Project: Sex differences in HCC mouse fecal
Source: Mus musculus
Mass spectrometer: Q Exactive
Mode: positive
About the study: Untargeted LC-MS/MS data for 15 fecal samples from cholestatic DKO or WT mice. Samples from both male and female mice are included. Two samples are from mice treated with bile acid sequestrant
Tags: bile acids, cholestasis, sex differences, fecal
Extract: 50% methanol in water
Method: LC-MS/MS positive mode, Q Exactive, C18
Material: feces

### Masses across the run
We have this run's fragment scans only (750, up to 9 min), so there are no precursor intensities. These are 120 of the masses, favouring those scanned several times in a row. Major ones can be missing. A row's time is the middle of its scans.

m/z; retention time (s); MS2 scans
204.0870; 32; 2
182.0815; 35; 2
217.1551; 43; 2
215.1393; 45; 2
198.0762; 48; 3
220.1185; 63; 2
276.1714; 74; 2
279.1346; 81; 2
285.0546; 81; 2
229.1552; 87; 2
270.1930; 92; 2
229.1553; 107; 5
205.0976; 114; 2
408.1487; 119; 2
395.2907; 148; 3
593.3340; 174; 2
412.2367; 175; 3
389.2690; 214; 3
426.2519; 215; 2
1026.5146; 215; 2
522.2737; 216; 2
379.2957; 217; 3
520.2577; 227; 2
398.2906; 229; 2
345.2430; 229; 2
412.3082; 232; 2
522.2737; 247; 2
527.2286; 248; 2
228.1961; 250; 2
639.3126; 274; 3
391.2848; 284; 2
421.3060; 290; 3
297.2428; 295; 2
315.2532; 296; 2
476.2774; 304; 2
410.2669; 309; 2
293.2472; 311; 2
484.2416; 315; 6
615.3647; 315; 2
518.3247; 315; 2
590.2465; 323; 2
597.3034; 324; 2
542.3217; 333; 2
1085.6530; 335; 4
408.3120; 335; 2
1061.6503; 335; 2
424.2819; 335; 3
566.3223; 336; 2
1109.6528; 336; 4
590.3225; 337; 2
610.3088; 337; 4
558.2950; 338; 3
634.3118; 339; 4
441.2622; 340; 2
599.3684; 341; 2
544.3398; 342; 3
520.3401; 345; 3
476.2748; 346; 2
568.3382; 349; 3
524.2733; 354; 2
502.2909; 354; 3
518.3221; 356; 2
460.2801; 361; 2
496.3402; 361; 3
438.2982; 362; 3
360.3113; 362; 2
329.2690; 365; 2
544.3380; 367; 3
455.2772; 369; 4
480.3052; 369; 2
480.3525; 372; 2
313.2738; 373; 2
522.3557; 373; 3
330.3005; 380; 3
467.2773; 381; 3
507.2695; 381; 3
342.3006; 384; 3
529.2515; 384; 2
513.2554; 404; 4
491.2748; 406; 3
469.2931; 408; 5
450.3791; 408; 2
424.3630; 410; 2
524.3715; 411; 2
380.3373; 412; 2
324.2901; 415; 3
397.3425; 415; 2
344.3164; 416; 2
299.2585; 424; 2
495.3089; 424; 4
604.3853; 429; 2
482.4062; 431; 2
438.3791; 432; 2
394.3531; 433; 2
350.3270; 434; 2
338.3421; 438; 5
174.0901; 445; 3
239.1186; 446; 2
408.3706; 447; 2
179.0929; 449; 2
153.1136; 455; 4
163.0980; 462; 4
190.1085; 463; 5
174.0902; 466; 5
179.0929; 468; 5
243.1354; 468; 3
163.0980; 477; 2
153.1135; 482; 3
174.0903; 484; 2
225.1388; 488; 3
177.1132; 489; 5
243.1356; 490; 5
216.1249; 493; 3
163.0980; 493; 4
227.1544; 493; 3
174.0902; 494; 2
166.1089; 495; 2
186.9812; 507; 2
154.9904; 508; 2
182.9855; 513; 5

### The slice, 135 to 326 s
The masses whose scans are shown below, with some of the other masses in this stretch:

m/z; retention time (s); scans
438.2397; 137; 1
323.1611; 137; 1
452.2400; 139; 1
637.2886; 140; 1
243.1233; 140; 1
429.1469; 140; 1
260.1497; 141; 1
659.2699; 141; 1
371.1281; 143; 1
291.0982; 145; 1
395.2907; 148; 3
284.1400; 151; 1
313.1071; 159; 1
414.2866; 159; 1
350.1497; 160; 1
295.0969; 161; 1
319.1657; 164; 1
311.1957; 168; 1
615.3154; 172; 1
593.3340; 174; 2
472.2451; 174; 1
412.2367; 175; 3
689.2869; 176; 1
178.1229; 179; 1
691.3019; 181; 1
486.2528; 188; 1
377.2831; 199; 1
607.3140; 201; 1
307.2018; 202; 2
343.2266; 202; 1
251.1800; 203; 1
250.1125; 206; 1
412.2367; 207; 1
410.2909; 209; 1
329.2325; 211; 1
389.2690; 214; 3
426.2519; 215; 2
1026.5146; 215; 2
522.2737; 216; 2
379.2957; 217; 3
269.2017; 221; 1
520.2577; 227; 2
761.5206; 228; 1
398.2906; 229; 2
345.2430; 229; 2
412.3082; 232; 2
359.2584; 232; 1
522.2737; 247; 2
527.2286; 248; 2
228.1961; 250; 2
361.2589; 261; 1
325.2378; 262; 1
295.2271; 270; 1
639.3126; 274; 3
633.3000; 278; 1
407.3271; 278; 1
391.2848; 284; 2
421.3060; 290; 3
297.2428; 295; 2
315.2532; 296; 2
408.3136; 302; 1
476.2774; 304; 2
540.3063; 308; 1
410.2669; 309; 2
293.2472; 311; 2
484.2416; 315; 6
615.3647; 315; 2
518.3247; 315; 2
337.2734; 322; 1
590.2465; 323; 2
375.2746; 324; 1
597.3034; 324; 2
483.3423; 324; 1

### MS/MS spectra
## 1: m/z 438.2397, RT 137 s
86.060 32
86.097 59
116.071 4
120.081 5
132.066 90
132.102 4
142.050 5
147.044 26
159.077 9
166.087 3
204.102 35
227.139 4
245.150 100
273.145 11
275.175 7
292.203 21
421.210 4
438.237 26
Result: C25H32N3O4+; most likely C25H31N3O4 as [M+H]+. No structure assigned. This scan alone may not settle the call. Estimated probability 0.78.
Peaks:
m/z 86.060 C4H8NO+
m/z 86.097 C5H12N+
m/z 120.081 C8H10N+
m/z 132.066 C5H10NO3+
m/z 142.050 C6H8NO3+
m/z 147.044 C9H7O2+
m/z 159.077 C6H11N2O3+
m/z 204.102 C12H14NO2+
m/z 227.139 C11H19N2O3+
m/z 245.150 C11H21N2O4+
m/z 275.175 C16H23N2O2+
m/z 292.203 C16H26N3O2+
m/z 438.237 C25H32N3O4+ precursor
Possible structures for C25H31N3O4 [M+H]+ (probability):
Dicoumaroyl Spermidine, O=C(C=Cc1ccc(O)cc1)NCCCCNCCCNC(=O)C=Cc1ccc(O)cc1: 0.21
O=C1CC(c2ccc(O)cc2)NCCCN(C(=O)C=Cc2ccc(O)cc2)CCCCN1: 0.15
not listed: 0.64

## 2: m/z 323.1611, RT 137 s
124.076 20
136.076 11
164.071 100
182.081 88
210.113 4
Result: Best ion formula, uncertain: C16H23N2O5+. Estimated probability 0.51.
Peaks:
m/z 124.076 C7H10NO+
m/z 136.076 C8H10NO+
m/z 164.071 C9H10NO2+
m/z 182.081 C9H12NO3+

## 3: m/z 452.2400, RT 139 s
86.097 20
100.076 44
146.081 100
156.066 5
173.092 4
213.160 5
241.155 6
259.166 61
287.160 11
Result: C22H34N3O7+; most likely C22H33N3O7 as [M+H]+. No structure assigned. Estimated probability 0.90. Class: Carboxylic acids and derivatives.
Peaks:
m/z 86.097 C5H12N+
m/z 100.076 C5H10NO+
m/z 146.081 C6H12NO3+
m/z 156.066 C7H10NO3+
m/z 213.160 C11H21N2O2+
m/z 241.155 C12H21N2O3+
m/z 259.166 C12H23N2O4+
m/z 287.160 C13H23N2O5+

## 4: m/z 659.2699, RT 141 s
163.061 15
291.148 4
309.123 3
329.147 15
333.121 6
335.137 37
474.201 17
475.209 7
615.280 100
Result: Best ion formula, uncertain: C33H40N4NaO9+. Estimated probability 0.74. Class: Tetrapyrroles and derivatives.
Peaks:
m/z 163.061 C6H11O5+
m/z 291.148 C17H20N2NaO+
m/z 335.137 C18H20N2NaO3+
m/z 615.280 C32H40N4NaO7+ (CO2 lost)

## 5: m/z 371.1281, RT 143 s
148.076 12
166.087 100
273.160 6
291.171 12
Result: Mass differences fit SO3 to 291.171. Formula candidates: C16H23N2O6S+, score 0.68. The first would be C16H22N2O6S as [M+H]+. Assuming C16H23N2O6S+: fragment formulas: 291.171 C16H23N2O3+, 273.160 C16H21N2O2+, 166.087 C9H12NO2+, 148.076 C9H10NO+.

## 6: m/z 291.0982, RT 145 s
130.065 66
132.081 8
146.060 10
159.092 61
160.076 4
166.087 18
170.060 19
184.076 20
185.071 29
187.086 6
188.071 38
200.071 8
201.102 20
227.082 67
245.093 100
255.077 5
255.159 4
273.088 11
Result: [M+H]+ of C14H14N2O5; best candidate, uncertain: Malonyltryptophan, O=C(O)CC(=O)NC(Cc1c[nH]c2ccccc12)C(=O)O. Estimated probability 0.68.
Peaks:
m/z 130.065 C9H8N+
m/z 132.081 C9H10N+
m/z 146.060 C9H8NO+
m/z 159.092 C10H11N2+
m/z 160.076 C10H10NO+
m/z 166.087 C9H12NO2+
m/z 170.060 C11H8NO+
m/z 184.076 C12H10NO+
m/z 185.071 C11H9N2O+
m/z 187.086 C11H11N2O+
m/z 188.071 C11H10NO2+
m/z 200.071 C12H10NO2+ (C2H5NO3 lost)
m/z 201.102 C12H13N2O+ (C2H2O4 lost)
m/z 227.082 C13H11N2O2+ (CH2O2 + H2O lost)
m/z 245.093 C13H13N2O3+ (CH2O2 lost)
m/z 255.077 C14H11N2O3+ (2 H2O lost)
m/z 273.088 C14H13N2O4+ (H2O lost)
Possible structures for C14H14N2O5 [M+H]+ (probability):
Malonyltryptophan, O=C(O)CC(=O)NC(Cc1c[nH]c2ccccc12)C(=O)O: 0.68
not listed: 0.32

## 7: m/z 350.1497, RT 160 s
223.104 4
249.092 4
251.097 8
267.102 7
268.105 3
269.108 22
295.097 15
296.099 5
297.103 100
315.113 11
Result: Mass differences fit H2O + NH3 to 315.113. Formula candidates: C20H20N3O3+, score 0.25.

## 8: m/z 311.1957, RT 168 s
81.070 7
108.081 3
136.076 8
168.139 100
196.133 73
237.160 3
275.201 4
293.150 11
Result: Best ion formula, uncertain: C16H27N2O4+. This ion alone may not settle the call. Estimated probability 0.52.
Peaks:
m/z 81.070 C6H9+
m/z 136.076 C8H10NO+
m/z 168.139 C10H18NO+
m/z 196.133 C11H18NO2+

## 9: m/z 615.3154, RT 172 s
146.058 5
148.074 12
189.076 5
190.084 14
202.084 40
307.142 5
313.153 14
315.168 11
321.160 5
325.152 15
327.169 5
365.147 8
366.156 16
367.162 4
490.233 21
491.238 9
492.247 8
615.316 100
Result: [M+Na]+ of C33H44N4O6; best candidate, uncertain: Urobilinogen, CCC1=C(C)C(Cc2[nH]c(Cc3[nH]c(CC4NC(=O)C(C)=C4CC)c(C)c3CCC(=O)O)c(CCC(=O)O)c2C)NC1=O. Estimated probability 0.63. Class: Tetrapyrroles and derivatives.
Peaks:
m/z 146.058 C7H9NNaO+
m/z 148.074 C7H11NNaO+
m/z 189.076 C8H13O5+
m/z 190.084 C9H13NNaO2+
m/z 202.084 C10H13NNaO2+
m/z 307.142 C17H20N2NaO2+
m/z 313.153 C16H22N2NaO3+
m/z 315.168 C16H24N2NaO3+
m/z 327.169 C17H24N2NaO3+
m/z 366.156 C19H23N2NaO4+•
m/z 492.247 C26H35N3NaO5+
m/z 615.316 C33H44N4NaO6+ precursor
Possible structures for C33H44N4O6 [M+Na]+ (probability):
Urobilinogen, CCC1=C(C)C(Cc2[nH]c(Cc3[nH]c(CC4NC(=O)C(C)=C4CC)c(C)c3CCC(=O)O)c(CCC(=O)O)c2C)NC1=O: 0.63
CCC1=C(C)C(Cc2[nH]c(Cc3[nH]c(CC4NC(=O)C(CC)=C4C)c(C)c3CCC(=O)O)c(CCC(=O)O)c2C)NC1=O: 0.04
not listed: 0.33

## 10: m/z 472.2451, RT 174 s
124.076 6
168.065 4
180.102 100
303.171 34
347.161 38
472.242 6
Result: Formula candidates: C25H34N3O6+, score 0.50. The first would be C25H33N3O6 as [M+H]+. Assuming C25H34N3O6+: fragments: 347.161 C18H23N2O5+, 303.171 C17H23N2O3+, 180.102 C10H14NO2+, 168.065 C8H10NO3+, 124.076 C7H10NO+.

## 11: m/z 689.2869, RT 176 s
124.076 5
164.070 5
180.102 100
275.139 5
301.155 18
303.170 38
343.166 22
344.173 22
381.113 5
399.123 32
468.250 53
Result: Formula candidates: C41H41N2O8+, score 0.21.

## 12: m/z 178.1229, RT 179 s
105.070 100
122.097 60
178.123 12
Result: Likely N-Phenethylpropionamide, CCC(=O)NCCc1ccccc1 (C11H15NO, [M+H]+). Estimated probability 0.77.
Peaks:
m/z 105.070 C8H9+ from *CCc1ccccc1
m/z 122.097 C8H12N+ from *NCCc1ccccc1
m/z 178.123 C11H16NO+ precursor
Possible structures for C11H15NO [M+H]+ (probability):
N-Phenethylpropionamide, CCC(=O)NCCc1ccccc1: 0.77
not listed: 0.23

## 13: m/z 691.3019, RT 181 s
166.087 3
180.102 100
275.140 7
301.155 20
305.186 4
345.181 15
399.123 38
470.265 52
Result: Formula candidates: C41H43N2O8+, score 0.22.

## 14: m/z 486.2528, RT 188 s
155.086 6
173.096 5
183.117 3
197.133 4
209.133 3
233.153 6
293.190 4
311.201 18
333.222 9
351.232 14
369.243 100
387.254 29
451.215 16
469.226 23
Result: Mass differences fit NH3 to 469.226, H2O + NH3 to 451.215. By mass alone: 155.086 C12H11+. Formula candidates: C27H37ClN3O3+, score 0.20.

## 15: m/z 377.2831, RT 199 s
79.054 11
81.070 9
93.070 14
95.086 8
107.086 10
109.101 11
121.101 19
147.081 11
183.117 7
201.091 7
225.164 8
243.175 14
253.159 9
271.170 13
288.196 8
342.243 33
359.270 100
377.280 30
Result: By mass alone: 121.101 C9H13+, 109.101 C8H13+, 107.086 C8H11+, 95.086 C7H11+, 93.070 C7H9+, 81.070 C6H9+, 79.054 C6H7+.

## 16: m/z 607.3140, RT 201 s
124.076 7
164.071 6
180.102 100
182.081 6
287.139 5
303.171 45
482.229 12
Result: C33H43N4O7+; most likely C33H42N4O7 as [M+H]+. No structure assigned. Estimated probability 0.81.
Peaks:
m/z 124.076 C7H10NO+
m/z 164.071 C9H10NO2+
m/z 180.102 C10H14NO2+
m/z 182.081 C9H12NO3+
m/z 287.139 C16H19N2O3+
m/z 303.171 C17H23N2O3+
m/z 482.229 C26H32N3O6+

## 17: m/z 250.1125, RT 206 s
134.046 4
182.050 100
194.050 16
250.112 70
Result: [M+H]+ of C11H15N5S; best candidate, uncertain: N-(3-methylbut-2-enyl)-2-methylsulfanyl-7H-purin-6-amine, CSc1nc(NCC=C(C)C)c2[nH]cnc2n1. Estimated probability 0.61.
Peaks:
m/z 182.050 C6H8N5S+ (C5H8 lost)
m/z 194.050 C7H8N5S+ (C4H8 lost)
m/z 250.112 C11H16N5S+ precursor
Possible structures for C11H15N5S [M+H]+ (probability):
N-(3-methylbut-2-enyl)-2-methylsulfanyl-7H-purin-6-amine, CSc1nc(NCC=C(C)C)c2[nH]cnc2n1: 0.61
not listed: 0.39

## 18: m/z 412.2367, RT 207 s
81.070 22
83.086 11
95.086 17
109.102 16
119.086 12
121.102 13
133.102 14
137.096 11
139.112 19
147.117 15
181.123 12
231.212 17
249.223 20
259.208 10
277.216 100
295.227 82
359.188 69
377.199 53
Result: C18H38NO7S+; most likely C18H34O7S as [M+NH4]+. No structure assigned. Estimated probability 0.86.
Peaks:
m/z 81.070 C6H9+
m/z 83.086 C6H11+
m/z 95.086 C7H11+
m/z 109.102 C8H13+
m/z 119.086 C9H11+
m/z 121.102 C9H13+
m/z 133.102 C10H13+
m/z 137.096 C9H13O+
m/z 139.112 C9H15O+
m/z 147.117 C11H15+
m/z 181.123 C11H17O2+
m/z 231.212 C17H27+
m/z 249.223 C17H29O+
m/z 359.188 C18H31O5S+ (2 H2O + NH3 lost)
m/z 377.199 C18H33O6S+ (H2O + NH3 lost)

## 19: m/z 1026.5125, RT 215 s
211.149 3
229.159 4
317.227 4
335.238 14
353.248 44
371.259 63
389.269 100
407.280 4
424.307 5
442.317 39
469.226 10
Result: Best ion formula, uncertain: C48H84NO18S2+. This ion alone may not settle the call. Estimated probability 0.86.
Peaks:
m/z 335.238 C24H31O+
m/z 353.248 C24H33O2+
m/z 371.259 C24H35O3+
m/z 389.269 C24H37O4+
m/z 469.226 C24H37O7S+

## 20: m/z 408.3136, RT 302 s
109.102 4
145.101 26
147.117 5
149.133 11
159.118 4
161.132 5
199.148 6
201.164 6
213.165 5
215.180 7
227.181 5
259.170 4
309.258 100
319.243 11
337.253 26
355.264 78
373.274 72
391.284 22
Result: [M+NH4]+ of C24H38O4; best candidate, uncertain: 12-Ketolithocholic acid, CC(CCC(=O)O)C1CCC2C3CCC4CC(O)CCC4(C)C3CC(=O)C12C. Estimated probability 0.57. Class: Steroids and steroid derivatives.
Peaks:
m/z 145.101 C11H13+
m/z 147.117 C11H15+
m/z 149.133 C11H17+
m/z 159.118 C12H15+
m/z 161.132 C12H17+
m/z 199.148 C15H19+
m/z 201.164 C15H21+
m/z 213.165 C16H21+
m/z 215.180 C16H23+
m/z 309.258 C23H33+
m/z 319.243 C24H31+
m/z 337.253 C24H33O+
m/z 355.264 C24H35O2+ (2 H2O + NH3 lost)
m/z 373.274 C24H37O3+ (H2O + NH3 lost)
m/z 391.284 C24H39O4+ (NH3 lost)
Possible structures for C24H38O4 [M+NH4]+ (probability):
12-Ketolithocholic acid, CC(CCC(=O)O)C1CCC2C3CCC4CC(O)CCC4(C)C3CC(=O)C12C: 0.57
7beta-Hydroxy-12-oxo-5beta-cholan-24-oic Acid, CC(CCC(=O)O)C1CCC2C3C(O)CC4CCCCC4(C)C3CC(=O)C12C: 0.07
3a,7k-chenodeoxy-cholic-acid, CC(CCC(=O)O)C1CCC2C3C(=O)CC4CC(O)CCC4(C)C3CCC12C: 0.06
not listed: 0.30

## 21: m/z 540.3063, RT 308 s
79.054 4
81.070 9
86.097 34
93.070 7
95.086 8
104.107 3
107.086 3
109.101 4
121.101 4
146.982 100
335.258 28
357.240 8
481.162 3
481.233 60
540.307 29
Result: Tentatively the lipid LPC 18:3 (C26H48NO7P, [M+Na]+). Estimated probability 0.64.
Peaks:
m/z 81.070 C6H9+
m/z 86.097 C5H12N+
m/z 93.070 C7H9+
m/z 95.086 C7H11+
m/z 109.101 C8H13+
m/z 146.982 C2H5NaO4P+
m/z 335.258 C21H35O3+
m/z 481.233 C23H39NaO7P+ (C3H9N lost)
m/z 540.307 C26H48NNaO7P+ precursor

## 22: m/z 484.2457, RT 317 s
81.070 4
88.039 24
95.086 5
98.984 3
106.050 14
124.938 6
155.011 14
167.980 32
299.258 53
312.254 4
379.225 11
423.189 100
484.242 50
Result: By mass alone: 106.050 C3H8NO3+, 95.086 C7H11+, 88.039 C3H6NO2+.

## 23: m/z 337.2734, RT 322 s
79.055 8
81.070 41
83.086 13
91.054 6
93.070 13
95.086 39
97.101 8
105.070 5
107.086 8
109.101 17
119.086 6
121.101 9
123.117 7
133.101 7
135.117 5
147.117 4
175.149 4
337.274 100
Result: C21H37O3+; most likely C21H38O4 as [M+H-H2O]+. No structure assigned. Estimated probability 0.88.
Peaks:
m/z 79.055 C6H7+
m/z 81.070 C6H9+
m/z 83.086 C6H11+
m/z 91.054 C7H7+
m/z 93.070 C7H9+
m/z 95.086 C7H11+
m/z 97.101 C7H13+
m/z 105.070 C8H9+
m/z 107.086 C8H11+
m/z 109.101 C8H13+
m/z 119.086 C9H11+
m/z 121.101 C9H13+
m/z 123.117 C9H15+
m/z 133.101 C10H13+
m/z 135.117 C10H15+
m/z 147.117 C11H15+
m/z 175.149 C13H19+
m/z 337.274 C21H37O3+ precursor

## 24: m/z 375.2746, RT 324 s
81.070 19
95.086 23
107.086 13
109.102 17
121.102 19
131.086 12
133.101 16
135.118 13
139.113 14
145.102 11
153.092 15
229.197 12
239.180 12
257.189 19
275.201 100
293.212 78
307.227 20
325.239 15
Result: C20H39O6+; most likely C20H38O6 as [M+H]+. No structure assigned. Estimated probability 0.96.
Peaks:
m/z 81.070 C6H9+
m/z 95.086 C7H11+
m/z 107.086 C8H11+
m/z 109.102 C8H13+
m/z 121.102 C9H13+
m/z 131.086 C10H11+
m/z 133.101 C10H13+
m/z 135.118 C10H15+
m/z 139.113 C9H15O+
m/z 145.102 C11H13+
m/z 153.092 C9H13O2+
m/z 257.189 C18H25O+
m/z 275.201 C18H27O2+
m/z 293.212 C18H29O3+
m/z 307.227 C19H31O3+
Possible structures for C20H38O6 [M+H]+ (probability):
Dimethyl (+/-)-phloionate, COC(=O)CCCCCCCC(O)C(O)CCCCCCCC(=O)OC: 0.12
CCOC(=O)CCCCCCCC(O)C(O)CCCCCCCC(=O)O (in silico): 0.06
not listed: 0.82

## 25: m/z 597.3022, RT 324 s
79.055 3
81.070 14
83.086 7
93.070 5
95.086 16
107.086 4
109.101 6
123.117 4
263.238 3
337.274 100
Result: Tentatively the lipid LPI 18:2 (C27H49O12P, [M+H]+). Estimated probability 0.66.
Peaks:
m/z 81.070 C6H9+
m/z 83.086 C6H11+
m/z 93.070 C7H9+
m/z 95.086 C7H11+
m/z 109.101 C8H13+
m/z 337.274 C21H37O3+

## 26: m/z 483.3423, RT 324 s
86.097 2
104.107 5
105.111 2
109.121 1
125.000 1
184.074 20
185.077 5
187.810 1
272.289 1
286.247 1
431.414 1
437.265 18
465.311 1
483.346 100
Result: By mass alone: 104.107 C5H14NO+, 86.097 C5H12N+.

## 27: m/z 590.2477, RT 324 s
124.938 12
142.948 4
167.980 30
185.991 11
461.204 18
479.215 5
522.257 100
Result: Mass differences fit C5H7NO3 to 461.204. Formula candidates: C30H37N3NaO8+, score 0.27.

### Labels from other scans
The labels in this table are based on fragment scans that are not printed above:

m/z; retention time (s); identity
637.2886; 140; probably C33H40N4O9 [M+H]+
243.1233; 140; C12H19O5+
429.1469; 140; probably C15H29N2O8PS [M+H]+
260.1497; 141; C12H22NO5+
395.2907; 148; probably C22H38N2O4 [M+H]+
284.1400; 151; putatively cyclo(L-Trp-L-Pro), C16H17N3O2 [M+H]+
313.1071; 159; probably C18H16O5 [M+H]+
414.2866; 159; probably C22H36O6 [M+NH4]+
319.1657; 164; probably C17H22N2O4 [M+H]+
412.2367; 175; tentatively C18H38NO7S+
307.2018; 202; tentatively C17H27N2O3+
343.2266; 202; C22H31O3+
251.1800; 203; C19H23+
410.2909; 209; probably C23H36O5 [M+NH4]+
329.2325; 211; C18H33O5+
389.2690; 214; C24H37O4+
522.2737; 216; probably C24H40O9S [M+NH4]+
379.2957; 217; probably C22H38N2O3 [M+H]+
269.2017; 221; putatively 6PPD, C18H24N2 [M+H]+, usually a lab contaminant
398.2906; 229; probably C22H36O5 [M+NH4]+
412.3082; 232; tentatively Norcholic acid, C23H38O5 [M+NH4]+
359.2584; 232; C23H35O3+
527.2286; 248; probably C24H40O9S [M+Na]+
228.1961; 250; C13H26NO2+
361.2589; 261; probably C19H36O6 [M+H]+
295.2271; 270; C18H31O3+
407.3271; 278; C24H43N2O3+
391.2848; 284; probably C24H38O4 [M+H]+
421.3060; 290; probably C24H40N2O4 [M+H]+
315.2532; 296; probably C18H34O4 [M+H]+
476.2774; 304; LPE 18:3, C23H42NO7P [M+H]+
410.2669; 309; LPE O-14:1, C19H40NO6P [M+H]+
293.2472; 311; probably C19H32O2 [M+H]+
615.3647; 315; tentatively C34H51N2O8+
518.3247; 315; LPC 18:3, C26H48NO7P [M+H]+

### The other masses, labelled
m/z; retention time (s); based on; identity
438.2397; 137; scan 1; probably C25H31N3O4 [M+H]+
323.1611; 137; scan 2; tentatively C16H23N2O5+
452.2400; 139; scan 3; probably C22H33N3O7 [M+H]+
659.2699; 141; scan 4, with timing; probably [M+Na]+ of the molecule that gives 637.2886 (C33H40N4O9)
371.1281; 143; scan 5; unlabelled
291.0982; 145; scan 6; tentatively Malonyltryptophan, C14H14N2O5 [M+H]+
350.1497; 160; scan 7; unlabelled
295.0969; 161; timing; probably [M+H-H2O]+ of the molecule that gives 313.1071 (C18H16O5)
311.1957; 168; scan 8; tentatively C16H27N2O4+
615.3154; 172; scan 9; tentatively Urobilinogen, C33H44N4O6 [M+Na]+
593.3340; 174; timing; probably [M+H]+ of the molecule that gives 615.3154 (tentatively Urobilinogen)
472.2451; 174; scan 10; unlabelled
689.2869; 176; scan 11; unlabelled
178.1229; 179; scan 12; likely N-Phenethylpropionamide, C11H15NO [M+H]+
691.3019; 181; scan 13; unlabelled
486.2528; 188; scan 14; unlabelled
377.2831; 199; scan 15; unlabelled
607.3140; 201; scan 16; probably C33H42N4O7 [M+H]+
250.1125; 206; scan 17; tentatively N-(3-methylbut-2-enyl)-2-methylsulfanyl-7H-purin-6-amine, C11H15N5S [M+H]+
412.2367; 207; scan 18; probably C18H34O7S [M+NH4]+
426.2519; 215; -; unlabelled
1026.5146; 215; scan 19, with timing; probably [2M+NH4]+ of the molecule that gives 522.2737 (C24H40O9S)
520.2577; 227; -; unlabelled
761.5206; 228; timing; probably [2M+H]+ of the molecule that gives 398.2906 (C22H36O5)
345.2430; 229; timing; probably [M+H-2H2O]+ of the molecule that gives 398.2906 (C22H36O5)
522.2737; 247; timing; probably [M+NH4]+ of the molecule that gives 527.2286 (C24H40O9S)
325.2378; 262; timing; probably [M+H-2H2O]+ of the molecule that gives 361.2589 (C19H36O6)
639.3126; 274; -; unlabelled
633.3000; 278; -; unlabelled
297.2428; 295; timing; probably [M+H-H2O]+ of the molecule that gives 315.2532 (C18H34O4)
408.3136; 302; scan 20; tentatively 12-Ketolithocholic acid, C24H38O4 [M+NH4]+
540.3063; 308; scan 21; tentatively LPC 18:3, C26H48NO7P [M+Na]+
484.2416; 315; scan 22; unlabelled
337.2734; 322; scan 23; probably C21H38O4 [M+H-H2O]+
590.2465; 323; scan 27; unlabelled
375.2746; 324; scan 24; probably C20H38O6 [M+H]+
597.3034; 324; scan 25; tentatively LPI 18:2, C27H49O12P [M+H]+
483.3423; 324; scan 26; unlabelled

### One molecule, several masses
- At 140 s, 2 masses probably come from one molecule, C33H40N4O9: 637.2886 [M+H]+ and 659.2699 [M+Na]+.
- At 159 s, 2 masses probably come from one molecule, C18H16O5: 313.1071 [M+H]+ and 295.0969 [M+H-H2O]+.
- At 172 s, 2 masses probably come from one molecule, tentatively Urobilinogen (C33H44N4O6): 615.3154 [M+Na]+ and 593.3340 [M+H]+.
- At 216 s, 2 masses probably come from one molecule, C24H40O9S: 522.2737 [M+NH4]+ and 1026.5146 [2M+NH4]+.
- At 229 s, 3 masses probably come from one molecule, C22H36O5: 398.2906 [M+NH4]+, 345.2430 [M+H-2H2O]+ and 761.5206 [2M+H]+.
- At 248 s, 2 masses probably come from one molecule, C24H40O9S: 527.2286 [M+Na]+ and 522.2737 [M+NH4]+.
- At 261 s, 2 masses probably come from one molecule, C19H36O6: 361.2589 [M+H]+ and 325.2378 [M+H-2H2O]+.
- At 296 s, 2 masses probably come from one molecule, C18H34O4: 315.2532 [M+H]+ and 297.2428 [M+H-H2O]+.